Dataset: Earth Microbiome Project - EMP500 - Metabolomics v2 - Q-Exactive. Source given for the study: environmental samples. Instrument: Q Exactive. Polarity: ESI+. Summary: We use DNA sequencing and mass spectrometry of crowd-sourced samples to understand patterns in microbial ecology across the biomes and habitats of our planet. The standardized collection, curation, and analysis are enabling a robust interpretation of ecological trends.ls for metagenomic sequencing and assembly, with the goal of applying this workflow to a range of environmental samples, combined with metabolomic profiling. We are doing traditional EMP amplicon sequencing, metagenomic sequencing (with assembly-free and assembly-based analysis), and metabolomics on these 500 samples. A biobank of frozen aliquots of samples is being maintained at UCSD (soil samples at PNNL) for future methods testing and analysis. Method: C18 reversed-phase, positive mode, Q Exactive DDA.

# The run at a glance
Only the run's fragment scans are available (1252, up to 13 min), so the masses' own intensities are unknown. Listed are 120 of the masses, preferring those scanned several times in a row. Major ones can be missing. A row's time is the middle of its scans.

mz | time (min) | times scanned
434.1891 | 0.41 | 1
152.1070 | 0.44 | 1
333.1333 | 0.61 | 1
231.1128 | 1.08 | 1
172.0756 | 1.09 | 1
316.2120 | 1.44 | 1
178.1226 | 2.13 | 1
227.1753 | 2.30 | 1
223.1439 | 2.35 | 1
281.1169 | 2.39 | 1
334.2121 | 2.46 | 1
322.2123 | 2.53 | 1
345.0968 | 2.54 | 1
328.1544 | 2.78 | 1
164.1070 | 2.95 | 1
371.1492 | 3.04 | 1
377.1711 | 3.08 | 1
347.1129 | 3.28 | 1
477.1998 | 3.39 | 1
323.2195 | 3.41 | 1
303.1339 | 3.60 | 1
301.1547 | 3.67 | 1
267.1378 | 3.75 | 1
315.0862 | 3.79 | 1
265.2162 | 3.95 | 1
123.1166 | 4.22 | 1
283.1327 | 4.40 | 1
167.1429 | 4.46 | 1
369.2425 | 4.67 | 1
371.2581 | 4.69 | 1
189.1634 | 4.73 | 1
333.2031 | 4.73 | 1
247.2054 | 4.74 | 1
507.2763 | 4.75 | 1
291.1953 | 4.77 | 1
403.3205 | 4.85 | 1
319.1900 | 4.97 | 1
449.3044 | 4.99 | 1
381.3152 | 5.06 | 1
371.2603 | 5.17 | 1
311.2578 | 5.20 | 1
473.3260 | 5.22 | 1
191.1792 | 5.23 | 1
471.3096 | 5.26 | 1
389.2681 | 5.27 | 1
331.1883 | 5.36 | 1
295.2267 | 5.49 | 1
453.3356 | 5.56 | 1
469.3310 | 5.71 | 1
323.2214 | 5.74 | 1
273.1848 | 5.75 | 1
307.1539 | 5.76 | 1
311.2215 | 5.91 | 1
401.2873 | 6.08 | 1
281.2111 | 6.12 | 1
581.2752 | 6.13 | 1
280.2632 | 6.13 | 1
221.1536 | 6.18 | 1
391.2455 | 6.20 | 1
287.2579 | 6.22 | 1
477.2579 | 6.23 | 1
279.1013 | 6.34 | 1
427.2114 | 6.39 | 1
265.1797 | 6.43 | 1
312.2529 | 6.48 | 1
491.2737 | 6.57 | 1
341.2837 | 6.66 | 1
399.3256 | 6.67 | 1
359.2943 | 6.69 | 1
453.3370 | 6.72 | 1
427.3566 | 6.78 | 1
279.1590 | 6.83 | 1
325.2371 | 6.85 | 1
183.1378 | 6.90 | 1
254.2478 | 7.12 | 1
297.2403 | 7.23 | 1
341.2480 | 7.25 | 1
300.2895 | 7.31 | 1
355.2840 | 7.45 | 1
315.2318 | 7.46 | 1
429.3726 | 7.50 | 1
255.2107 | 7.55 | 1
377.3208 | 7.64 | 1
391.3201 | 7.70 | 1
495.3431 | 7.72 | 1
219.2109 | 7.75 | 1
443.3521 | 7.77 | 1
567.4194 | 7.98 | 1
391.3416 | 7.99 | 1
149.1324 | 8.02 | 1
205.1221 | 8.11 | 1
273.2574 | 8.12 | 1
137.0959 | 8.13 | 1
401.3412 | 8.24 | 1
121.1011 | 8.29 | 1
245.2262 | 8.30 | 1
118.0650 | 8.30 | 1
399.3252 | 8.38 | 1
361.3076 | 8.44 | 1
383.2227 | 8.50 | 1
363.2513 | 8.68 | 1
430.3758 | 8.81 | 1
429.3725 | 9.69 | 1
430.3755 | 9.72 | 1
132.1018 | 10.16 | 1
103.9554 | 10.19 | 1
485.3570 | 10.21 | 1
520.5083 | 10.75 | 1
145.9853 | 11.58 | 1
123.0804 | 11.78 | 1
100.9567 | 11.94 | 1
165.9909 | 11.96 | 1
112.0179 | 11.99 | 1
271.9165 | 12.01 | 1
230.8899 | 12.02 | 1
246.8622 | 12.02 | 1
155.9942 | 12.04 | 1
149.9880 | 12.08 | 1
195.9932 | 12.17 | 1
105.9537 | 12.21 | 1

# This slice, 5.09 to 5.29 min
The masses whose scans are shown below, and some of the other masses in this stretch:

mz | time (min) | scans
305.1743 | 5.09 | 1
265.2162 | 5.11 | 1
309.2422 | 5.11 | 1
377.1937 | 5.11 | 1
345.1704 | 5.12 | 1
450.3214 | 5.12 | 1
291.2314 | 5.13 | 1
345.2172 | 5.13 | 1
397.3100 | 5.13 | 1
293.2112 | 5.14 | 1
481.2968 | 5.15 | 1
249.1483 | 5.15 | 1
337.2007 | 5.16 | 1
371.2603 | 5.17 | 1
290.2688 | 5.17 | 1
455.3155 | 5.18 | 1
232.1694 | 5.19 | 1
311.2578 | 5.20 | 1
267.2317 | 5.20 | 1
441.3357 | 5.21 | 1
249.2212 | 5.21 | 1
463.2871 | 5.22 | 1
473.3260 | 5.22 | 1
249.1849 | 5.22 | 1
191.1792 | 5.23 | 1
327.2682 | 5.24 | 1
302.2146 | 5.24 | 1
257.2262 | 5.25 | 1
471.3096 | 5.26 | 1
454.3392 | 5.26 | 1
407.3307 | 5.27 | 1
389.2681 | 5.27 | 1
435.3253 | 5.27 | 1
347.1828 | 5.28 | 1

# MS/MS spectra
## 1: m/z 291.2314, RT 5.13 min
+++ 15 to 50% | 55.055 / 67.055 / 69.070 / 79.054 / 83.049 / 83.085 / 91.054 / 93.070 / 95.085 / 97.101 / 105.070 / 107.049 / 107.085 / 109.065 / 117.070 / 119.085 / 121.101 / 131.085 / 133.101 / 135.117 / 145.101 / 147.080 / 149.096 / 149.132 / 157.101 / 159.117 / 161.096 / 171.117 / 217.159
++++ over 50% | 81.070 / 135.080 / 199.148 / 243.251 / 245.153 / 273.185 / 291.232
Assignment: Composition C19H31O2+; not identified further. Confidence 1.00.
Peaks: 55.055 C4H7+; 67.055 C5H7+; 69.070 C5H9+; 79.054 C6H7+; 81.070 C6H9+; 83.049 C5H7O+; 83.085 C6H11+; 91.054 C7H7+; 93.070 C7H9+; 95.085 C7H11+; 97.101 C7H13+; 105.070 C8H9+; 107.049 C7H7O+; 107.085 C8H11+; 109.065 C7H9O+; 117.070 C9H9+; 119.085 C9H11+; 131.085 C10H11+; 135.080 C9H11O+; 147.080 C10H11O+; 149.096 C10H13O+; 149.132 C11H17+; 157.101 C12H13+; 159.117 C12H15+; 161.096 C11H13O+; 217.159 C15H21O+ (C4H10O lost); 291.232 C19H31O2+ precursor

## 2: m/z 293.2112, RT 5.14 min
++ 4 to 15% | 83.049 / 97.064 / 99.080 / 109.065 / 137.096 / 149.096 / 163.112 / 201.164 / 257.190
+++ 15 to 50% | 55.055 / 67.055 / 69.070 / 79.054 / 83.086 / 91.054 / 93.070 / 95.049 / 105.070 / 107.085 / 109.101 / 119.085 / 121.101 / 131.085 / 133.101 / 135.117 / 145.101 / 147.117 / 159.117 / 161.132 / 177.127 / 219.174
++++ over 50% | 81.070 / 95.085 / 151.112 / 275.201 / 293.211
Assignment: Composition C18H29O3+; not identified further. May be an in-source fragment. Confidence 1.00.
Peaks: 55.055 C4H7+; 67.055 C5H7+; 69.070 C5H9+; 79.054 C6H7+; 81.070 C6H9+; 83.049 C5H7O+; 83.086 C6H11+; 91.054 C7H7+; 93.070 C7H9+; 95.049 C6H7O+; 95.085 C7H11+; 97.064 C6H9O+; 99.080 C6H11O+; 105.070 C8H9+; 107.085 C8H11+; 109.065 C7H9O+; 109.101 C8H13+; 119.085 C9H11+; 131.085 C10H11+; 137.096 C9H13O+; 149.096 C10H13O+; 151.112 C10H15O+; 159.117 C12H15+; 161.132 C12H17+; 163.112 C11H15O+; 177.127 C12H17O+; 201.164 C15H21+ (C3H8O3 lost); 219.174 C15H23O+ (C3H6O2 lost); 257.190 C18H25O+ (2 H2O lost); 275.201 C18H27O2+ (H2O lost); 293.211 C18H29O3+ precursor

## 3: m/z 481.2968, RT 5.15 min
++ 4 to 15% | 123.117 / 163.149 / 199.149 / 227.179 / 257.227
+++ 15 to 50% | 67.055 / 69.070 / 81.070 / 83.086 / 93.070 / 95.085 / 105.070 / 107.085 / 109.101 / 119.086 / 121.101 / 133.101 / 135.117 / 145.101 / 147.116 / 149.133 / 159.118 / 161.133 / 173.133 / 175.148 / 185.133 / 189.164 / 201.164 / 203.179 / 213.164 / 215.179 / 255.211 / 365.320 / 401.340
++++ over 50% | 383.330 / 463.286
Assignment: Likely formula C27H48O7S ([M+H-2H2O]+, ion C27H45O5S+). Confidence 0.92. Likely class: Steroids and steroid derivatives.
Peaks: 67.055 C5H7+; 69.070 C5H9+; 81.070 C6H9+; 83.086 C6H11+; 93.070 C7H9+; 95.085 C7H11+; 105.070 C8H9+; 107.085 C8H11+; 109.101 C8H13+; 119.086 C9H11+; 123.117 C9H15+; 149.133 C11H17+; 159.118 C12H15+; 161.133 C12H17+; 163.149 C12H19+; 173.133 C13H17+; 175.148 C13H19+; 185.133 C14H17+; 189.164 C14H21+; 199.149 C15H19+; 201.164 C15H21+; 203.179 C15H23+; 213.164 C16H21+; 215.179 C16H23+; 227.179 C17H23+; 255.211 C19H27+; 383.330 C27H43O+ (H2O4S lost); 401.340 C27H45O2+ (SO3 lost)
Structure candidates for C27H48O7S [M+H-2H2O]+, most likely first: CC(CCCC(C)C1CCC2C3C(O)CC4CC(O)CCC4(C)C3CC(O)C12C)COS(=O)(=O)O (in silico), p=10%; something else, p=90%

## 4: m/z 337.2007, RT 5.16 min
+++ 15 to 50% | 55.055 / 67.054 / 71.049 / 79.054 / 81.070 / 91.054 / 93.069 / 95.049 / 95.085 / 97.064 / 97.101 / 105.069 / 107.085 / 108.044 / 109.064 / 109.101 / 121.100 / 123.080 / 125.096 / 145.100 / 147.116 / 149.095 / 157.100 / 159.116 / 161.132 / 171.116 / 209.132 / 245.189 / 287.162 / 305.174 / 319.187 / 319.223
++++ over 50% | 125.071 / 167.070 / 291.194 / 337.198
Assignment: Composition C19H29O5+; not identified further. Confidence 0.95.
Peaks: 55.055 C4H7+; 67.054 C5H7+; 71.049 C4H7O+; 79.054 C6H7+; 81.070 C6H9+; 91.054 C7H7+; 93.069 C7H9+; 95.049 C6H7O+; 95.085 C7H11+; 97.064 C6H9O+; 97.101 C7H13+; 105.069 C8H9+; 107.085 C8H11+; 109.064 C7H9O+; 109.101 C8H13+; 123.080 C8H11O+; 125.096 C8H13O+; 149.095 C10H13O+; 159.116 C12H15+; 161.132 C12H17+; 167.070 C9H11O3+; 171.116 C13H15+; 209.132 C16H17+; 245.189 C17H25O+ (C2H4O4 lost); 305.174 C18H25O4+ (CH4O lost); 337.198 C19H29O5+ precursor

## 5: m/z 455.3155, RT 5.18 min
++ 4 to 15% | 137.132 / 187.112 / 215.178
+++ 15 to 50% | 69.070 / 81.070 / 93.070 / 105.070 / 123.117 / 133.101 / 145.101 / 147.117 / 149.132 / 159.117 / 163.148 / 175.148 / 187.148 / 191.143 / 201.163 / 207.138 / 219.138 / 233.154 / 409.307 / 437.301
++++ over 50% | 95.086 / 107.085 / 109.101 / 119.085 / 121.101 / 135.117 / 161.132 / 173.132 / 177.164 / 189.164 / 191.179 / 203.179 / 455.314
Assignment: Composition C29H43O4+; not identified further. Confidence 1.00.
Peaks: 69.070 C5H9+; 81.070 C6H9+; 93.070 C7H9+; 95.086 C7H11+; 105.070 C8H9+; 107.085 C8H11+; 109.101 C8H13+; 119.085 C9H11+; 123.117 C9H15+; 137.132 C10H17+; 149.132 C11H17+; 159.117 C12H15+; 161.132 C12H17+; 163.148 C12H19+; 173.132 C13H17+; 175.148 C13H19+; 177.164 C13H21+; 187.112 C13H15O+; 187.148 C14H19+; 189.164 C14H21+; 191.143 C13H19O+; 191.179 C14H23+; 201.163 C15H21+; 203.179 C15H23+; 207.138 C13H19O2+; 215.178 C16H23+; 219.138 C14H19O2+; 233.154 C15H21O2+; 455.314 C29H43O4+ precursor

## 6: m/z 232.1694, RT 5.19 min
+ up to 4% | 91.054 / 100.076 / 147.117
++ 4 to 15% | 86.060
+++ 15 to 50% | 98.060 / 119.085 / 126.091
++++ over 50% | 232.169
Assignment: Composition C15H22NO+; not identified further. Confidence 1.00. Likely class: Benzene and substituted derivatives.
Peaks: 86.060 C4H8NO+; 91.054 C7H7+; 98.060 C5H8NO+; 100.076 C5H10NO+; 119.085 C9H11+; 126.091 C7H12NO+; 232.169 C15H22NO+ precursor

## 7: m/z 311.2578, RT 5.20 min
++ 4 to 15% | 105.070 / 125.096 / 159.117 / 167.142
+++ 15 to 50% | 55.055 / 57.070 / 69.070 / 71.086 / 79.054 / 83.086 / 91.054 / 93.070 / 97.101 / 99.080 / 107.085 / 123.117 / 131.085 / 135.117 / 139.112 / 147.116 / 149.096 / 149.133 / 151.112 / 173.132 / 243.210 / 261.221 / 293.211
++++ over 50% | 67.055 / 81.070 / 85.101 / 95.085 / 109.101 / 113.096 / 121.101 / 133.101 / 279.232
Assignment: Composition C19H35O3+; not identified further. Confidence 1.00.
Peaks: 55.055 C4H7+; 57.070 C4H9+; 67.055 C5H7+; 69.070 C5H9+; 71.086 C5H11+; 79.054 C6H7+; 81.070 C6H9+; 83.086 C6H11+; 85.101 C6H13+; 91.054 C7H7+; 93.070 C7H9+; 95.085 C7H11+; 97.101 C7H13+; 99.080 C6H11O+; 105.070 C8H9+; 107.085 C8H11+; 109.101 C8H13+; 113.096 C7H13O+; 123.117 C9H15+; 125.096 C8H13O+; 131.085 C10H11+; 139.112 C9H15O+; 149.096 C10H13O+; 149.133 C11H17+; 151.112 C10H15O+; 159.117 C12H15+; 167.142 C11H19O+; 243.210 C18H27+; 261.221 C18H29O+; 279.232 C18H31O2+ (CH4O lost)

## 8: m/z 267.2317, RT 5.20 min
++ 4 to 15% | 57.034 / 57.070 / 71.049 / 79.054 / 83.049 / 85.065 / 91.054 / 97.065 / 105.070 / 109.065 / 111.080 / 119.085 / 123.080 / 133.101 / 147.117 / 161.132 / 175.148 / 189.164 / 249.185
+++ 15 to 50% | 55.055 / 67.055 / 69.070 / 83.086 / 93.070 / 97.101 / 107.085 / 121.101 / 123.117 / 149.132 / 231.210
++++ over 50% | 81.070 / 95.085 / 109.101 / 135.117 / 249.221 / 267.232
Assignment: Composition C17H31O2+; not identified further. Confidence 0.99.
Peaks: 55.055 C4H7+; 57.034 C3H5O+; 57.070 C4H9+; 67.055 C5H7+; 69.070 C5H9+; 71.049 C4H7O+; 79.054 C6H7+; 81.070 C6H9+; 83.049 C5H7O+; 83.086 C6H11+; 85.065 C5H9O+; 91.054 C7H7+; 93.070 C7H9+; 95.085 C7H11+; 97.065 C6H9O+; 97.101 C7H13+; 105.070 C8H9+; 107.085 C8H11+; 109.065 C7H9O+; 109.101 C8H13+; 111.080 C7H11O+; 119.085 C9H11+; 123.080 C8H11O+; 123.117 C9H15+; 149.132 C11H17+; 189.164 C14H21+; 231.210 C17H27+ (2 H2O lost); 249.221 C17H29O+ (H2O lost); 267.232 C17H31O2+ precursor

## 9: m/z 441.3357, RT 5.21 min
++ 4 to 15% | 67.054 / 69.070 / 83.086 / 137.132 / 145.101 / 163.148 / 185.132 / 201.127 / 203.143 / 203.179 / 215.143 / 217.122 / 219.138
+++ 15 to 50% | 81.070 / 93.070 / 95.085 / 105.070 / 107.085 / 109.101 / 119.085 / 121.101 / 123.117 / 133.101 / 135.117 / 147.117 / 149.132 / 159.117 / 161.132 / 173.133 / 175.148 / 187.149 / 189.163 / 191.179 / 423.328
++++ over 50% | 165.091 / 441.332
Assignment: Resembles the [M+H-H2O]+ spectrum of 24-oxocholesterol (LMST01010133) (CC(C)C(=O)CCC(C)C1CCC2C3CC=C4CC(O)CCC4(C)C3CCC12C, m/z 383.3308); the precursor differs by +C2H2O2. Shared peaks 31, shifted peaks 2. That gives C29H45O3+. The link is tentative.
Peaks: 67.054 C5H7+; 69.070 C5H9+; 81.070 C6H9+; 83.086 C6H11+; 93.070 C7H9+; 95.085 C7H11+; 105.070 C8H9+; 107.085 C8H11+; 109.101 C8H13+; 119.085 C9H11+; 123.117 C9H15+; 137.132 C10H17+; 149.132 C11H17+; 159.117 C12H15+; 161.132 C12H17+; 163.148 C12H19+; 165.091 C10H13O2+; 173.133 C13H17+; 175.148 C13H19+; 185.132 C14H17+; 187.149 C14H19+; 189.163 C14H21+; 203.179 C15H23+; 217.122 C14H17O2+; 219.138 C14H19O2+; 441.332 C29H45O3+ precursor

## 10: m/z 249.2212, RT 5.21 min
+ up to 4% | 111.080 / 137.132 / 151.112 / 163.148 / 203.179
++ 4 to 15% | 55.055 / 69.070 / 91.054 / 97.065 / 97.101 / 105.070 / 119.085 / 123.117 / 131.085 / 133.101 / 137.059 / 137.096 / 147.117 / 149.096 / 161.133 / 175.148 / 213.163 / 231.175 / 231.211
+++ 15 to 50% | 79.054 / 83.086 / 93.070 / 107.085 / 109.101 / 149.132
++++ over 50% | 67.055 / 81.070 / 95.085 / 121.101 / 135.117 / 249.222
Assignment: Composition C17H29O+; not identified further. Confidence 1.00.
Peaks: 55.055 C4H7+; 67.055 C5H7+; 69.070 C5H9+; 79.054 C6H7+; 81.070 C6H9+; 83.086 C6H11+; 91.054 C7H7+; 93.070 C7H9+; 95.085 C7H11+; 97.065 C6H9O+; 97.101 C7H13+; 105.070 C8H9+; 107.085 C8H11+; 109.101 C8H13+; 111.080 C7H11O+; 119.085 C9H11+; 123.117 C9H15+; 131.085 C10H11+; 137.096 C9H13O+; 137.132 C10H17+; 149.096 C10H13O+; 149.132 C11H17+; 151.112 C10H15O+ (C7H14 lost); 161.133 C12H17+ (C5H12O lost); 163.148 C12H19+ (C5H10O lost); 175.148 C13H19+ (C4H10O lost); 203.179 C15H23+ (C2H6O lost); 231.211 C17H27+ (H2O lost); 249.222 C17H29O+ precursor

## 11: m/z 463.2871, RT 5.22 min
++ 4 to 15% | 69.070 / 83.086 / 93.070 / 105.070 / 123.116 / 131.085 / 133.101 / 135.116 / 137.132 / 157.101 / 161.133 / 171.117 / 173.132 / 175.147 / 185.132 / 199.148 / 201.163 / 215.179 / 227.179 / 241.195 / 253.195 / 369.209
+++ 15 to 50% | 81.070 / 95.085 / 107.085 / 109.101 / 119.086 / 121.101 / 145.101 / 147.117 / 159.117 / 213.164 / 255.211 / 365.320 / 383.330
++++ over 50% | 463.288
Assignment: Likely formula C27H46O6S ([M+H-2H2O]+, ion C27H43O4S+). Confidence 0.90. Likely class: Steroids and steroid derivatives.
Peaks: 69.070 C5H9+; 81.070 C6H9+; 83.086 C6H11+; 93.070 C7H9+; 95.085 C7H11+; 105.070 C8H9+; 107.085 C8H11+; 109.101 C8H13+; 119.086 C9H11+; 123.116 C9H15+; 131.085 C10H11+; 137.132 C10H17+; 157.101 C12H13+; 159.117 C12H15+; 161.133 C12H17+; 171.117 C13H15+; 173.132 C13H17+; 175.147 C13H19+; 185.132 C14H17+; 199.148 C15H19+; 201.163 C15H21+; 213.164 C16H21+; 215.179 C16H23+; 227.179 C17H23+; 241.195 C18H25+; 253.195 C19H25+; 255.211 C19H27+; 365.320 C27H41+ (H2O4S lost); 369.209 C20H33O4S+ (C7H10 lost); 383.330 C27H43O+ (SO3 lost); 463.288 C27H43O4S+ precursor

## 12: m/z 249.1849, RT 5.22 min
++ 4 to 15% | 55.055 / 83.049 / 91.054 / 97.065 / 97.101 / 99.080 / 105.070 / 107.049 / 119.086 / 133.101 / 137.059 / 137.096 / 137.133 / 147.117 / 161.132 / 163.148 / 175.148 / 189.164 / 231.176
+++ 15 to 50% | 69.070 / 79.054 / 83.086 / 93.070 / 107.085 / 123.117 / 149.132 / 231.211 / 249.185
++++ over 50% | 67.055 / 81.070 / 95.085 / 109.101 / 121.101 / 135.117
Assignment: Composition C16H25O2+; not identified further. Confidence 1.00.
Peaks: 55.055 C4H7+; 67.055 C5H7+; 69.070 C5H9+; 79.054 C6H7+; 81.070 C6H9+; 83.049 C5H7O+; 83.086 C6H11+; 91.054 C7H7+; 93.070 C7H9+; 95.085 C7H11+; 97.065 C6H9O+; 97.101 C7H13+; 99.080 C6H11O+; 105.070 C8H9+; 107.049 C7H7O+; 107.085 C8H11+; 109.101 C8H13+; 119.086 C9H11+; 123.117 C9H15+; 137.059 C8H9O2+; 137.096 C9H13O+; 137.133 C10H17+; 149.132 C11H17+; 161.132 C12H17+ (C4H8O2 lost); 163.148 C12H19+ (C4H6O2 lost); 175.148 C13H19+ (C3H6O2 lost); 189.164 C14H21+ (C2H4O2 lost); 249.185 C16H25O2+ precursor

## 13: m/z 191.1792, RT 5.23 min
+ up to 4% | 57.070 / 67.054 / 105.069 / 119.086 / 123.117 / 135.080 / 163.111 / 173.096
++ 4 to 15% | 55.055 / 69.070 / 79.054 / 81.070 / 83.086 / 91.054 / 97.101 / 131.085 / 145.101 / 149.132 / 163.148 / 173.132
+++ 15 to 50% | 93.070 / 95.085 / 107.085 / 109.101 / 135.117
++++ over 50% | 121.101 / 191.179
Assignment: Composition C14H23+; not identified further. Confidence 1.00.
Peaks: 55.055 C4H7+; 57.070 C4H9+; 67.054 C5H7+; 69.070 C5H9+; 79.054 C6H7+; 81.070 C6H9+; 83.086 C6H11+; 91.054 C7H7+; 93.070 C7H9+ (C7H14 lost); 95.085 C7H11+ (C7H12 lost); 97.101 C7H13+ (C7H10 lost); 105.069 C8H9+ (C6H14 lost); 107.085 C8H11+ (C6H12 lost); 109.101 C8H13+ (C6H10 lost); 119.086 C9H11+ (C5H12 lost); 123.117 C9H15+ (C5H8 lost); 149.132 C11H17+ (C3H6 lost); 163.148 C12H19+ (C2H4 lost); 191.179 C14H23+ precursor

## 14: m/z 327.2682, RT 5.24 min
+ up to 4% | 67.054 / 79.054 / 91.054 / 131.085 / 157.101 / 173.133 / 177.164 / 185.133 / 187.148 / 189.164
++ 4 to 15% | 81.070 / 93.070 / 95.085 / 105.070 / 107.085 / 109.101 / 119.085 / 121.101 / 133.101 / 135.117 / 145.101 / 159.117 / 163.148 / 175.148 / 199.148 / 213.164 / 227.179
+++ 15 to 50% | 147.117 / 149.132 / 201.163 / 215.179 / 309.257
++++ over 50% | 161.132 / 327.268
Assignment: Composition C23H35O+; not identified further. Confidence 1.00. Likely class: Steroids and steroid derivatives.
Peaks: 67.054 C5H7+; 79.054 C6H7+; 81.070 C6H9+; 91.054 C7H7+; 93.070 C7H9+; 95.085 C7H11+; 105.070 C8H9+; 107.085 C8H11+; 109.101 C8H13+; 119.085 C9H11+; 131.085 C10H11+; 149.132 C11H17+; 157.101 C12H13+; 159.117 C12H15+; 161.132 C12H17+; 163.148 C12H19+; 173.133 C13H17+; 175.148 C13H19+; 177.164 C13H21+; 185.133 C14H17+; 187.148 C14H19+; 189.164 C14H21+; 199.148 C15H19+; 201.163 C15H21+; 213.164 C16H21+; 215.179 C16H23+; 227.179 C17H23+; 309.257 C23H33+ (H2O lost); 327.268 C23H35O+ precursor
Structure candidates for C23H34O [M+H]+, most likely first: C=C1C=CCC23CCC4C(CCC5CC(O)CCC54C)C2CCC13, p=7%; C#CC(C)C1CCC2C3CC=C4CC(O)CCC4(C)C3CCC12C, p=6%; CC1CC(O)CC2CCC3=C4CCC5CCCCC5C4=CCC3C12, p=3%; something else, p=84%

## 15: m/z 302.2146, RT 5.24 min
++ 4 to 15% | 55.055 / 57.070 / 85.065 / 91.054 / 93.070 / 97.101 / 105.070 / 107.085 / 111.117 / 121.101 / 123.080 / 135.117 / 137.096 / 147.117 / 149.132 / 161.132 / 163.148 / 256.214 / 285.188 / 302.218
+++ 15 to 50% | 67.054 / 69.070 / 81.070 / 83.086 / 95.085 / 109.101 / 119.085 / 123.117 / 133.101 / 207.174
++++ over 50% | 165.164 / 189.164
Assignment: Best ion formula, uncertain: C16H32NO2S+. Confidence 0.81.
Peaks: 55.055 C4H7+; 57.070 C4H9+; 67.054 C5H7+; 69.070 C5H9+; 81.070 C6H9+; 83.086 C6H11+; 85.065 C5H9O+; 91.054 C7H7+; 93.070 C7H9+; 95.085 C7H11+; 97.101 C7H13+; 105.070 C8H9+; 107.085 C8H11+; 109.101 C8H13+; 111.117 C8H15+; 119.085 C9H11+; 123.080 C8H11O+; 123.117 C9H15+; 137.096 C9H13O+; 149.132 C11H17+; 161.132 C12H17+; 163.148 C12H19+; 165.164 C12H21+; 189.164 C14H21+; 207.174 C14H23O+; 285.188 C16H29O2S+ (NH3 lost)

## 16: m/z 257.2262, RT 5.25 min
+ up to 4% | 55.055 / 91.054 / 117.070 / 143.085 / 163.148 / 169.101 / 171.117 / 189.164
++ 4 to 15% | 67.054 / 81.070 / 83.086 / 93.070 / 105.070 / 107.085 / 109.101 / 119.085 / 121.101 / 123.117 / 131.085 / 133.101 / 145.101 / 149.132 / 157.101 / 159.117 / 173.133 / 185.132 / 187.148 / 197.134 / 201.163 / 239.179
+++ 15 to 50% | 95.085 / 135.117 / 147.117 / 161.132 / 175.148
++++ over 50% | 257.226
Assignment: Composition C19H29+; not identified further. Confidence 1.00. Likely class: Steroids and steroid derivatives.
Peaks: 55.055 C4H7+; 67.054 C5H7+; 81.070 C6H9+; 83.086 C6H11+; 91.054 C7H7+; 93.070 C7H9+; 95.085 C7H11+; 105.070 C8H9+; 107.085 C8H11+; 109.101 C8H13+; 117.070 C9H9+; 119.085 C9H11+; 123.117 C9H15+; 131.085 C10H11+; 143.085 C11H11+; 149.132 C11H17+; 157.101 C12H13+; 159.117 C12H15+ (C7H14 lost); 161.132 C12H17+ (C7H12 lost); 163.148 C12H19+ (C7H10 lost); 171.117 C13H15+ (C6H14 lost); 173.133 C13H17+ (C6H12 lost); 175.148 C13H19+ (C6H10 lost); 185.132 C14H17+ (C5H12 lost); 187.148 C14H19+ (C5H10 lost); 189.164 C14H21+ (C5H8 lost); 201.163 C15H21+ (C4H8 lost); 257.226 C19H29+ precursor

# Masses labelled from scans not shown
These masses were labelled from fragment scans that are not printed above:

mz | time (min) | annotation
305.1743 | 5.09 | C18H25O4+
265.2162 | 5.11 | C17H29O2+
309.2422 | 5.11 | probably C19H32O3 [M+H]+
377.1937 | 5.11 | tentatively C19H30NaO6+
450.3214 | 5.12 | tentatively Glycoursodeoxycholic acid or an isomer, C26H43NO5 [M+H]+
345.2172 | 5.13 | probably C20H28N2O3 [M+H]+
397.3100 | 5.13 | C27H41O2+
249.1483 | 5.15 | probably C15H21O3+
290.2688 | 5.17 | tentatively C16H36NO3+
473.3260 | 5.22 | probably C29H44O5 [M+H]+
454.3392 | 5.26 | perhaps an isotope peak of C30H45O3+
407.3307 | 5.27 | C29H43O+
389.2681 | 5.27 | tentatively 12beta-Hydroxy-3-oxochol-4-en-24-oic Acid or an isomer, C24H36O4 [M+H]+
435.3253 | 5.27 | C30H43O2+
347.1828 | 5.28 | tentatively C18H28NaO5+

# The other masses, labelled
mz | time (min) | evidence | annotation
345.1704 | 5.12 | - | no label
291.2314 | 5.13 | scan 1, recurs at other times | C19H31O2+ (perhaps background, or a peak's tail)
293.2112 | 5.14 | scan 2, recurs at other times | C18H29O3+ (perhaps background, or a peak's tail)
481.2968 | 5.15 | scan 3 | probably C27H48O7S [M+H-2H2O]+
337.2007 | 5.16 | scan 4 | C19H29O5+
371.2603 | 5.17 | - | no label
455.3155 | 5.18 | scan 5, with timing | probably [M+H-H2O]+ of the molecule that gives 473.3260 (C29H44O5)
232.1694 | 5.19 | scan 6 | C15H22NO+
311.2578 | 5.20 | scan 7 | C19H35O3+
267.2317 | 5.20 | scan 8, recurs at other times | C17H31O2+ (perhaps background, or a peak's tail)
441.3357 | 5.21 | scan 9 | C29H45O3+
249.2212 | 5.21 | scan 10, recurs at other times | C17H29O+ (perhaps background, or a peak's tail)
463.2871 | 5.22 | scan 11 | probably C27H46O6S [M+H-2H2O]+
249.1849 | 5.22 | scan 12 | C16H25O2+
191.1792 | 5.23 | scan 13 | C14H23+
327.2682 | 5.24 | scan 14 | C23H35O+
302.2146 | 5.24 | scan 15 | tentatively C16H32NO2S+
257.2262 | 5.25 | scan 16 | C19H29+
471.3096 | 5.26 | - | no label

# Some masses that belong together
- At 5.22 min, 2 masses probably come from one molecule, C29H44O5: 473.3260 [M+H]+ and 455.3155 [M+H-H2O]+.